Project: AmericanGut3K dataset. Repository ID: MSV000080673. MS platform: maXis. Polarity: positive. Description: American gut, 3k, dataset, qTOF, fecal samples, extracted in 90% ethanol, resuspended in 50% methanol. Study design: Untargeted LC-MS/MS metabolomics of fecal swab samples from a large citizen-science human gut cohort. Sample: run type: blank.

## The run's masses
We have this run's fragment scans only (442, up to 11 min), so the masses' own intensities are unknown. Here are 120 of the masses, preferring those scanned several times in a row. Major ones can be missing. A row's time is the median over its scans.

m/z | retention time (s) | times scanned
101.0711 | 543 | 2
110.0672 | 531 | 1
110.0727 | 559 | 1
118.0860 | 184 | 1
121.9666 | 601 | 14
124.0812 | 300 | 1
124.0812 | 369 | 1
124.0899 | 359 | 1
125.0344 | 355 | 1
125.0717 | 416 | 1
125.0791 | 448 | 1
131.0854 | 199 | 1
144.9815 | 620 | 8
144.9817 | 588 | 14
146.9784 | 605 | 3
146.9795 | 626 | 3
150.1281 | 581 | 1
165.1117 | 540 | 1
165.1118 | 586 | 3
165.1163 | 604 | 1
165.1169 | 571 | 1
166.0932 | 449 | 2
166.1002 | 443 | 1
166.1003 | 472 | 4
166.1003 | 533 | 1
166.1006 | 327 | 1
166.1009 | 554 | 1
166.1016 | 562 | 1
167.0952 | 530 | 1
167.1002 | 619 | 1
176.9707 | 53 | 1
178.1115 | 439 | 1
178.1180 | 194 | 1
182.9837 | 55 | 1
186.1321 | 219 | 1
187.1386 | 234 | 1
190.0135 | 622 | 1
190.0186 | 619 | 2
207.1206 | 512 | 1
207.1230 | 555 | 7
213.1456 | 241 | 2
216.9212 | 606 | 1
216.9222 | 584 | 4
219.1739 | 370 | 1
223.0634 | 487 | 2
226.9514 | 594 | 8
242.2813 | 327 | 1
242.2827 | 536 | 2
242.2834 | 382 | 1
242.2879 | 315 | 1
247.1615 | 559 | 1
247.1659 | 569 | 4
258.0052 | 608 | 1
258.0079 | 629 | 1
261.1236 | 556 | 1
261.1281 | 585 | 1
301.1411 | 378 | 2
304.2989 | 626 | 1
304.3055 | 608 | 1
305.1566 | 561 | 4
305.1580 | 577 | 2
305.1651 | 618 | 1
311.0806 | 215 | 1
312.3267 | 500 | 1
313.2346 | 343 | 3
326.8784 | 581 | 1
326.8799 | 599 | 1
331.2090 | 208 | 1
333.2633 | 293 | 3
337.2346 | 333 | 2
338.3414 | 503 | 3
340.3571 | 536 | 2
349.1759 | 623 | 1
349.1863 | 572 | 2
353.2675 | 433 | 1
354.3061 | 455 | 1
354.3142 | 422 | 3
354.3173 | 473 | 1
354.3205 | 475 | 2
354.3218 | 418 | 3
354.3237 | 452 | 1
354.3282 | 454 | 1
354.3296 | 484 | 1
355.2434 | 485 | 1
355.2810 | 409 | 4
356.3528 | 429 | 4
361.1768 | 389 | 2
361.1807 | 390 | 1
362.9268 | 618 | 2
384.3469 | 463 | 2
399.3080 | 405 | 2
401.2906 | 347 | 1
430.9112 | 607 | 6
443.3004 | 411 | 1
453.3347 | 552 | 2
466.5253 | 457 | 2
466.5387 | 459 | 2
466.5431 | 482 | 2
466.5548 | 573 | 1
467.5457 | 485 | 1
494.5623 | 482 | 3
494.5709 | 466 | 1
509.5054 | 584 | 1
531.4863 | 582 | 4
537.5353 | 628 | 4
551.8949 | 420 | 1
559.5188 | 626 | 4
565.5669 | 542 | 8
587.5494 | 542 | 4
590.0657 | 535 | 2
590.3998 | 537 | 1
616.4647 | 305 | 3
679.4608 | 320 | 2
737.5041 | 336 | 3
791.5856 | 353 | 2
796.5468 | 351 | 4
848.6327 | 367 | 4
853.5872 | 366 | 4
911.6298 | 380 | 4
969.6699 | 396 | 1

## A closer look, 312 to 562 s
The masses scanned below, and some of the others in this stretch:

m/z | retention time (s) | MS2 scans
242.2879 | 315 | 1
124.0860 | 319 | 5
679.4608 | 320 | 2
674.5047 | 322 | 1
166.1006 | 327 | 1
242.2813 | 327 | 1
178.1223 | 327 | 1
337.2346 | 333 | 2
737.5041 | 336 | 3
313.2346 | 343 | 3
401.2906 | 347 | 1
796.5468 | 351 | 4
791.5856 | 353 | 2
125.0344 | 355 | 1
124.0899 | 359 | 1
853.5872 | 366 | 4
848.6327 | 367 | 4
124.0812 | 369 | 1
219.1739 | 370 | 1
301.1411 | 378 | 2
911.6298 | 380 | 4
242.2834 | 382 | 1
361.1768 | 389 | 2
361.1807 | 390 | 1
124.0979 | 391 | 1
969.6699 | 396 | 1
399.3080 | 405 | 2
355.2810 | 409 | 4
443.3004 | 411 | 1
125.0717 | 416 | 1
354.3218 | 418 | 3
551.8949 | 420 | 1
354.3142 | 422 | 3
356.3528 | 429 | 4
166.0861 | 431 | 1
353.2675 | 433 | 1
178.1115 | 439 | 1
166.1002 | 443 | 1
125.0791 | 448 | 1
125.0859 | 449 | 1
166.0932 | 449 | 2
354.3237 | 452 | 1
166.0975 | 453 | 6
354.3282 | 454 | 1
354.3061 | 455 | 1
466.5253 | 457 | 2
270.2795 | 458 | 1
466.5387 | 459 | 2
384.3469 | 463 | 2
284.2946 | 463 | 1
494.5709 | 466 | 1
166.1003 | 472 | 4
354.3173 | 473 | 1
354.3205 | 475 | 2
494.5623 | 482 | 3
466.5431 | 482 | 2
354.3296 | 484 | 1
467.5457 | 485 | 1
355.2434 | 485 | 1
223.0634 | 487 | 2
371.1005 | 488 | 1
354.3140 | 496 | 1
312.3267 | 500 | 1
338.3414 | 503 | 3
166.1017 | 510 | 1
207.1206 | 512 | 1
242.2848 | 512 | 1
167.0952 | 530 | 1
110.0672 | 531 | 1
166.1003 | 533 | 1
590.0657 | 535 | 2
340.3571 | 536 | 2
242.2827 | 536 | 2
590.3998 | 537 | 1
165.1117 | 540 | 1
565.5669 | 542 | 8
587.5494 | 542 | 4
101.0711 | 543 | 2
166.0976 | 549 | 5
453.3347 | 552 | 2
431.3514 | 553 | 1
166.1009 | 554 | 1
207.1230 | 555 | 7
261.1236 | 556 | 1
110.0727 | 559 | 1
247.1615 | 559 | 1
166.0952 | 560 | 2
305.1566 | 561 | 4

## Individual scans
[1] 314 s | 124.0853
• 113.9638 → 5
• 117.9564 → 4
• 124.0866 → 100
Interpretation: Best ion formula, uncertain: C6H10N3+.

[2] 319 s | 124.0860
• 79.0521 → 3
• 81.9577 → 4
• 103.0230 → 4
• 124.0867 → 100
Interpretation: Best ion formula, uncertain: C6H10N3+. A better scan would help confirm this.

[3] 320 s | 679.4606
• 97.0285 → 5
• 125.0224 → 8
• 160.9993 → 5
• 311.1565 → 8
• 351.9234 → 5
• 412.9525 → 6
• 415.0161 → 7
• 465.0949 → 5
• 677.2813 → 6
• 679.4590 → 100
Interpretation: Best ion formula, uncertain: C33H68NaO12+. Another ion of the same compound would help confirm this.

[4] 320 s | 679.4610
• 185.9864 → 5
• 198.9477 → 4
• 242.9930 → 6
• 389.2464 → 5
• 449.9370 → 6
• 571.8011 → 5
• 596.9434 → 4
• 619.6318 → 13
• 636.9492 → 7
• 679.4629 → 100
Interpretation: Best ion formula, uncertain: C33H68NaO12+. Another ion of the same compound would help confirm this.

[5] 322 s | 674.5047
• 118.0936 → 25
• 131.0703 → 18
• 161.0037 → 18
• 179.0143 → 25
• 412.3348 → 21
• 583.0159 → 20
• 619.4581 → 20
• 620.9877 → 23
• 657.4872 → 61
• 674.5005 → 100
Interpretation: The ion is C33H72NO12+. A better scan would help confirm this.

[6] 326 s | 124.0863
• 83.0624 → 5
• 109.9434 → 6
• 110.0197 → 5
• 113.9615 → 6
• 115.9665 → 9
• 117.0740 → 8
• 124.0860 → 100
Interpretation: Best ion formula, uncertain: C6H10N3+. A better scan would help confirm this.

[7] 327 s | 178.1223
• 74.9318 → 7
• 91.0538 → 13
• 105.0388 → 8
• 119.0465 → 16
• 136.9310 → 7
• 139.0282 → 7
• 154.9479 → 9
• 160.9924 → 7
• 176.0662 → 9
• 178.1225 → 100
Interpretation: Best ion formula, uncertain: C11H16NO+.

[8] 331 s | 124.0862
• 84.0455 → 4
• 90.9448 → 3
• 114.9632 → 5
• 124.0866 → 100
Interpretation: Best ion formula, uncertain: C6H10N3+. A better scan would help confirm this.

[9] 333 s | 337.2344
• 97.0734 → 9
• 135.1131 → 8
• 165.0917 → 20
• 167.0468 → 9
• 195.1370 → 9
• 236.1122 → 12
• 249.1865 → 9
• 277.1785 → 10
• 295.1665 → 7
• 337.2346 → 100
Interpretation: Best ion formula, uncertain: C18H34NaO4+.

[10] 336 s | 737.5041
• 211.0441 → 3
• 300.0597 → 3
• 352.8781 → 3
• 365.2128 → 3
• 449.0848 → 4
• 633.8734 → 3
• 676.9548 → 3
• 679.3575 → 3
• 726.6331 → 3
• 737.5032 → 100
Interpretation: Best ion formula, uncertain: C36H74NaO13+. Another ion of the same compound would help confirm this.

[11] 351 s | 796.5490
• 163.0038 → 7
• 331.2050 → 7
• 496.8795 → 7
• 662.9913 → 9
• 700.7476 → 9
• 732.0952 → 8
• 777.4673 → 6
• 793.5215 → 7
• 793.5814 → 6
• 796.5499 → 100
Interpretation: Best ion formula, uncertain: C42H80NNaO9P+. Another ion of the same compound would help confirm this.

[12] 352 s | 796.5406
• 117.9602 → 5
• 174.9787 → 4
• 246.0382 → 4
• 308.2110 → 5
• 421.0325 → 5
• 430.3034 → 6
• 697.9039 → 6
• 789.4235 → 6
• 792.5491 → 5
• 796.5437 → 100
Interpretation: Best ion formula, uncertain: C42H80NNaO9P+. Another ion of the same compound would help confirm this.

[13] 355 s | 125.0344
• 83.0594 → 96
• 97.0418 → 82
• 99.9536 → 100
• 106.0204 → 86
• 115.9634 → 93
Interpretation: Ion C5H5N2O2+, likely [M+H]+ of C5H4N2O2; structure open.

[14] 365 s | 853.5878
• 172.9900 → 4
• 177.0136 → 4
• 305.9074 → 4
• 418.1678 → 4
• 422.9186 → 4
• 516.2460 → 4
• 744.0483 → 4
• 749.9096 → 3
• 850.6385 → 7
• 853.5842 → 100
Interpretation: Best ion formula, uncertain: C42H86NaO15+. Another ion of the same compound would help confirm this.

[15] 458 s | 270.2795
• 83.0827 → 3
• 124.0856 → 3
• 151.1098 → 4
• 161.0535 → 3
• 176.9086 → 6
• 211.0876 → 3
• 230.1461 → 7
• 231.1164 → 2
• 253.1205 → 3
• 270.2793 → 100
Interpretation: Best ion formula, uncertain: C17H36NO+. A better scan would help confirm this.

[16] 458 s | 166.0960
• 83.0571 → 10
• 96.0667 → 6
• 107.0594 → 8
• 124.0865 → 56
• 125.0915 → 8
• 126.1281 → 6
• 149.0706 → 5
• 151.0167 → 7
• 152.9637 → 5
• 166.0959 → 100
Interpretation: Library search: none. Candidate ion formulas, none certain: C6H13N3NaO+, score 0.09. Fragments with one fitting formula: 107.0594 C6H7N2+.

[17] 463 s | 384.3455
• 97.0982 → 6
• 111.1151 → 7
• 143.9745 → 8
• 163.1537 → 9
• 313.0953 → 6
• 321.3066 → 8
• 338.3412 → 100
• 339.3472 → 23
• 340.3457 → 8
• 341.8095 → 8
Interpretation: Best ion formula, uncertain: C23H46NO3+.
Peak assignments: m/z 338.3412 C22H44NO+ loss of CH2O2

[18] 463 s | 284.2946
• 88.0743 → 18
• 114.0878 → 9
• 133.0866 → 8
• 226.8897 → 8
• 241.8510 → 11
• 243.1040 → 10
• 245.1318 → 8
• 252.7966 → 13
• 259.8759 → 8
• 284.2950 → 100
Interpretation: The ion is C18H38NO+.

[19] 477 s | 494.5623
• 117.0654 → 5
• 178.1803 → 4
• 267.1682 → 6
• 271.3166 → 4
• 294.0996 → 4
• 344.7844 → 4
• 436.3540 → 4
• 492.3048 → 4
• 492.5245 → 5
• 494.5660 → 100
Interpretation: Best ion formula, uncertain: C34H72N+. A better scan would help confirm this.

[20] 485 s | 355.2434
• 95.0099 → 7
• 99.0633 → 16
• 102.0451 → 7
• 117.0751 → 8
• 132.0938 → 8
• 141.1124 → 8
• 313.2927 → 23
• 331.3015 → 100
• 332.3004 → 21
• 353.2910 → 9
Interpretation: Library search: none. Formula: undetermined. Fragments with one fitting formula: 141.1124 C6H13N4+.

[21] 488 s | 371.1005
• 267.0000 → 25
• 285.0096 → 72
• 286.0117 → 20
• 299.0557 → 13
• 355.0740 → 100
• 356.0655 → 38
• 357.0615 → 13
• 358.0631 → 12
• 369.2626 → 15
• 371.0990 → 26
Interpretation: Likely siloxane background ion.

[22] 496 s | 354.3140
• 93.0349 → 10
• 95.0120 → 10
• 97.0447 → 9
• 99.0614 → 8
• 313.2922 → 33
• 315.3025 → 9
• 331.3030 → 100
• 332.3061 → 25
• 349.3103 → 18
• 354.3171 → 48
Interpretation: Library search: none. Formula: undetermined. Fragments with one fitting formula: 95.0120 C5H3O2+.

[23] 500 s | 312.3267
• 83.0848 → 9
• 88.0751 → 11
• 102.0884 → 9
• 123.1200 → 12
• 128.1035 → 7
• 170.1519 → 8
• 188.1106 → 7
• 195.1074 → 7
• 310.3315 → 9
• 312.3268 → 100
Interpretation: Best ion formula, uncertain: C20H42NO+. A better scan would help confirm this.

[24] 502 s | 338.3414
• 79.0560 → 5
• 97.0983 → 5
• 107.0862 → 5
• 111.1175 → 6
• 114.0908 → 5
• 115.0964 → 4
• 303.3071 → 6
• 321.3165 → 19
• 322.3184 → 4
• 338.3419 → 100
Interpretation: Likely the lipid FA 22:1 amide (C22H43NO, [M+H]+).

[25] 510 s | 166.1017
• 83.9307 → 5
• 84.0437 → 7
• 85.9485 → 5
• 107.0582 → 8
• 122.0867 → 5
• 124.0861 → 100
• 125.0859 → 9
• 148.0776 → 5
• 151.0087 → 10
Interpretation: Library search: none. Formula: undetermined.

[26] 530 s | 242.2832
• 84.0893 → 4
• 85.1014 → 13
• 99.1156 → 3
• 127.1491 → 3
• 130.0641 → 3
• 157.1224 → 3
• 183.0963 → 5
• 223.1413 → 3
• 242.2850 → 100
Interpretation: The ion is C16H36N+.

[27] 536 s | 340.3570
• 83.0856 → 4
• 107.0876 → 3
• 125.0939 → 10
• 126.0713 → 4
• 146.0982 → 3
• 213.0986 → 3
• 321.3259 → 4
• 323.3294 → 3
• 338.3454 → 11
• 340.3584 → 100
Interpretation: Best ion formula, uncertain: C22H46NO+. A better scan would help confirm this.

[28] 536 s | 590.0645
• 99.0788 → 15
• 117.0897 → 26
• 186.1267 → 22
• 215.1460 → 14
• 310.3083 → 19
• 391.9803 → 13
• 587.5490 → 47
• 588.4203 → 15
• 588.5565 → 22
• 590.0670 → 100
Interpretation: Likely inorganic or metal-containing ion. A better scan would help confirm this.

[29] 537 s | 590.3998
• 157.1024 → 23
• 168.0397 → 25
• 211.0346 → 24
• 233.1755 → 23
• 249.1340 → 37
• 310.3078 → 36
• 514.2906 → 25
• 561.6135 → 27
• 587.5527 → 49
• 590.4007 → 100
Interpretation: Best ion formula, uncertain: C32H57NNaO7+. Another ion of the same compound would help confirm this.

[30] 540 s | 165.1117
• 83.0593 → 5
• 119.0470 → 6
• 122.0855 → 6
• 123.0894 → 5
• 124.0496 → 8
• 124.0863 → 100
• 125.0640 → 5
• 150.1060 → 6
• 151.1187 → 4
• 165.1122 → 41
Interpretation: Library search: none. Formula: undetermined. Fragments with one fitting formula: 124.0863 C6H10N3+.

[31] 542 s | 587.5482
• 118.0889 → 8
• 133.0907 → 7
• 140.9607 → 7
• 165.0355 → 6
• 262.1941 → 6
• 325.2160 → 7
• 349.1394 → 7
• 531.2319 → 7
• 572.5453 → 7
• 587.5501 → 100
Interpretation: Best ion formula, uncertain: C36H72N2NaO2+. Another ion of the same compound would help confirm this.

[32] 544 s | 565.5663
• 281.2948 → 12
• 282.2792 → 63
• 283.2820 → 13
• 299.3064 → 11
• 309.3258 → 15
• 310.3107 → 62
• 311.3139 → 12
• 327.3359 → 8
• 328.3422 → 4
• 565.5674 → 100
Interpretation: Likely N-[2-(hexadecanoylamino)ethyl]octadecanamide, CCCCCCCCCCCCCCCCCC(=O)NCCNC(=O)CCCCCCCCCCCCCCC or a close isomer (C36H72N2O2, [M+H]+). Class: Fatty Acyls.
Peak assignments: m/z 281.2948 C18H37N2+; m/z 282.2792 C18H36NO+; m/z 299.3064 C18H39N2O+; m/z 309.3258 C20H41N2+; m/z 310.3107 C20H40NO+; m/z 327.3359 C20H43N2O+; m/z 565.5674 C36H73N2O2+ (precursor)

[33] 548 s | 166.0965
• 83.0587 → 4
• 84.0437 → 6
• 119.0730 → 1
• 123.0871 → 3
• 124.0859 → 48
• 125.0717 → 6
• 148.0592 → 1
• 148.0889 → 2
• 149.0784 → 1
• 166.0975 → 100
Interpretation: Ion C8H12N3O+, likely [M+H]+ of C8H11N3O; structure open.
Possible structures for C8H11N3O [M+H]+ (probability): CC(=O)Nc1ccc(C)c(N)n1 (in silico): 8%; CC(=O)Nc1cc(C)cc(N)n1 (in silico): 4%; CC(=O)Nc1nc(N)ccc1C (in silico): 3%; other: 85%
Peak assignments: m/z 84.0437 C4H6NO+ loss of C4H6N2; m/z 124.0859 C6H10N3+ loss of C2H2O; m/z 125.0717 C6H9N2O+ loss of C2H3N; m/z 166.0975 C8H12N3O+ (precursor)

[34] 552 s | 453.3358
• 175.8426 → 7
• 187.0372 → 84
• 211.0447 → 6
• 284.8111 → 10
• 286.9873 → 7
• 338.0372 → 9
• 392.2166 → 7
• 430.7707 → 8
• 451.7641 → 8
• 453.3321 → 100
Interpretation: The ion is C30H45O3+. A better scan would help confirm this.

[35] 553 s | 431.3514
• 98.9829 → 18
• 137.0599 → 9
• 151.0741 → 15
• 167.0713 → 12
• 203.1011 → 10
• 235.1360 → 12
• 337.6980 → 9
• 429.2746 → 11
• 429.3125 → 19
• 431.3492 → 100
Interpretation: Best ion formula, uncertain: C28H47O3+.

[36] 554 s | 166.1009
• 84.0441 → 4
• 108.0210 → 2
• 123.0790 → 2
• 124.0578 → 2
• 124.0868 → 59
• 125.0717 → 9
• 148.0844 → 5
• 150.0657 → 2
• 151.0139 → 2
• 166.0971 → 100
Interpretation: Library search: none. Formula: undetermined.

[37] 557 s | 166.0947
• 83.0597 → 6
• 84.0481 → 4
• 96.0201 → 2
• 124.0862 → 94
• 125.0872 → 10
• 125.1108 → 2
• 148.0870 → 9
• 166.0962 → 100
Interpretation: Best ion formula, uncertain: C10H13O2+. The selected precursor is its M+1 isotope peak.

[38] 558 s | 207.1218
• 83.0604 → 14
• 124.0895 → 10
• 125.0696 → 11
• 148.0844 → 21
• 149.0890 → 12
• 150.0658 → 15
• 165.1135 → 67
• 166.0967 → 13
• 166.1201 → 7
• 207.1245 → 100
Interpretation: Ion C10H15N4O+, likely [M+H]+ of C10H14N4O; structure open.
Peak assignments: m/z 83.0604 C4H7N2+; m/z 150.0658 C7H8N3O+ loss of C3H7N; m/z 165.1135 C8H13N4+ loss of C2H2O; m/z 166.0967 C8H12N3O+ loss of C2H3N; m/z 166.1201 C8H14N4+•; m/z 207.1245 C10H15N4O+ (precursor)

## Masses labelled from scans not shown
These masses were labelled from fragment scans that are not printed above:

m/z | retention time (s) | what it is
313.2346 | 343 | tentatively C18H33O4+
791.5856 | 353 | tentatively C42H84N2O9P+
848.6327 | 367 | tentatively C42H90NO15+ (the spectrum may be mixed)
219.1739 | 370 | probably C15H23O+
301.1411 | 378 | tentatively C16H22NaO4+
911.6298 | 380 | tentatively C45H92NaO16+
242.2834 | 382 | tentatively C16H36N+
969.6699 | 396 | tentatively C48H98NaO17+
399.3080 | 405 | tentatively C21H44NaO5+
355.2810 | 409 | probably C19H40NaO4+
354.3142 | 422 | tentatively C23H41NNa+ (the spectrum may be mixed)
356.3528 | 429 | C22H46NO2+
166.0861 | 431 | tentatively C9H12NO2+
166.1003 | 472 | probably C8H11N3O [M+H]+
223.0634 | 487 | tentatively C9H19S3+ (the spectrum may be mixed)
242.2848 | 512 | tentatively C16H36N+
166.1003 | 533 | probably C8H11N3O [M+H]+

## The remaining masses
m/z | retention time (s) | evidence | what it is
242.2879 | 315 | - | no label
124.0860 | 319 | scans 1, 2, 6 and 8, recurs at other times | tentatively C6H10N3+ (perhaps background, or a peak's tail)
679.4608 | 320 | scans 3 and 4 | tentatively C33H68NaO12+
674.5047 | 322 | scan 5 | probably C33H72NO12+
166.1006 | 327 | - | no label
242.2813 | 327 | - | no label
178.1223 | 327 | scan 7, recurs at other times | tentatively C11H16NO+ (perhaps background, or a peak's tail)
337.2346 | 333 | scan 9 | tentatively C18H34NaO4+
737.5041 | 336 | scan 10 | tentatively C36H74NaO13+
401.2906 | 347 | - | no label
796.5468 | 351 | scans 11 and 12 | tentatively C42H80NNaO9P+
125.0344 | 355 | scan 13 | probably C5H4N2O2 [M+H]+
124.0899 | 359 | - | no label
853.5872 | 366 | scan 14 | tentatively C42H86NaO15+
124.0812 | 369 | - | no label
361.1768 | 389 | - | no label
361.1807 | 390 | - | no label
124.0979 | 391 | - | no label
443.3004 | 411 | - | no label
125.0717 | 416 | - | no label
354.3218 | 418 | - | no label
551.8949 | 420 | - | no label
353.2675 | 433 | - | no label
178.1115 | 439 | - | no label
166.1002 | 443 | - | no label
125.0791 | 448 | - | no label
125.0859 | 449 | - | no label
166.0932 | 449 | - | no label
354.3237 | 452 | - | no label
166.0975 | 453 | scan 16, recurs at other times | no label (perhaps background, or a peak's tail)
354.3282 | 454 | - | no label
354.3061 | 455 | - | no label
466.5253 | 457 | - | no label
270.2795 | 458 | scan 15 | tentatively C17H36NO+
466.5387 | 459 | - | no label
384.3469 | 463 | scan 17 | tentatively C23H46NO3+
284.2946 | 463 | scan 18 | probably C18H38NO+
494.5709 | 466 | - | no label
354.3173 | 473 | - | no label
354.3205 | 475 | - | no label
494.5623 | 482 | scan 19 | tentatively C34H72N+
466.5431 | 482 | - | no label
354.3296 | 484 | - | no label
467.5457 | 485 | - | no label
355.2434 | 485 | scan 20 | no label
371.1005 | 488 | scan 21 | probably a siloxane background ion
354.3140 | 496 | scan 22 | no label
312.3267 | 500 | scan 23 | tentatively C20H42NO+
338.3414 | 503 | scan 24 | likely FA 22:1 amide, C22H43NO [M+H]+, usually a lab contaminant
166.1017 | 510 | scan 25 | no label
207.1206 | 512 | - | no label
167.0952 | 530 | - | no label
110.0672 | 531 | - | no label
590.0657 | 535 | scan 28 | probably an inorganic or metal-containing ion
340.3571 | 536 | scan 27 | tentatively C22H46NO+
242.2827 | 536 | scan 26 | probably C16H36N+
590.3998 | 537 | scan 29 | tentatively C32H57NNaO7+
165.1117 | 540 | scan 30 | no label
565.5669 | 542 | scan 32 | likely N-[2-(hexadecanoylamino)ethyl]octadecanamide or an isomer, C36H72N2O2 [M+H]+, usually a lab contaminant
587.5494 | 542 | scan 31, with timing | probably [M+Na]+ of the molecule that gives 565.5669 (likely N-[2-(hexadecanoylamino)ethyl]octadecanamide or an isomer), usually a lab contaminant
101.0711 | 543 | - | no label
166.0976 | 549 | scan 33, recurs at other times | probably C8H11N3O [M+H]+ (perhaps background, or a peak's tail)
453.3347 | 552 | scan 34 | probably C30H45O3+
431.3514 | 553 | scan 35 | tentatively C28H47O3+
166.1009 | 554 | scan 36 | no label
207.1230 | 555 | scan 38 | probably C10H14N4O [M+H]+
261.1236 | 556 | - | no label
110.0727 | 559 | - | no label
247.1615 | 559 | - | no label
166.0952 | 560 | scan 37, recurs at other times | perhaps an isotope peak of C10H13O2+ (perhaps background, or a peak's tail)
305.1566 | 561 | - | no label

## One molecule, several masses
- At 542 s, 2 masses probably come from one molecule, likely N-[2-(hexadecanoylamino)ethyl]octadecanamide or an isomer (C36H72N2O2), usually a lab contaminant: 565.5669 [M+H]+ and 587.5494 [M+Na]+.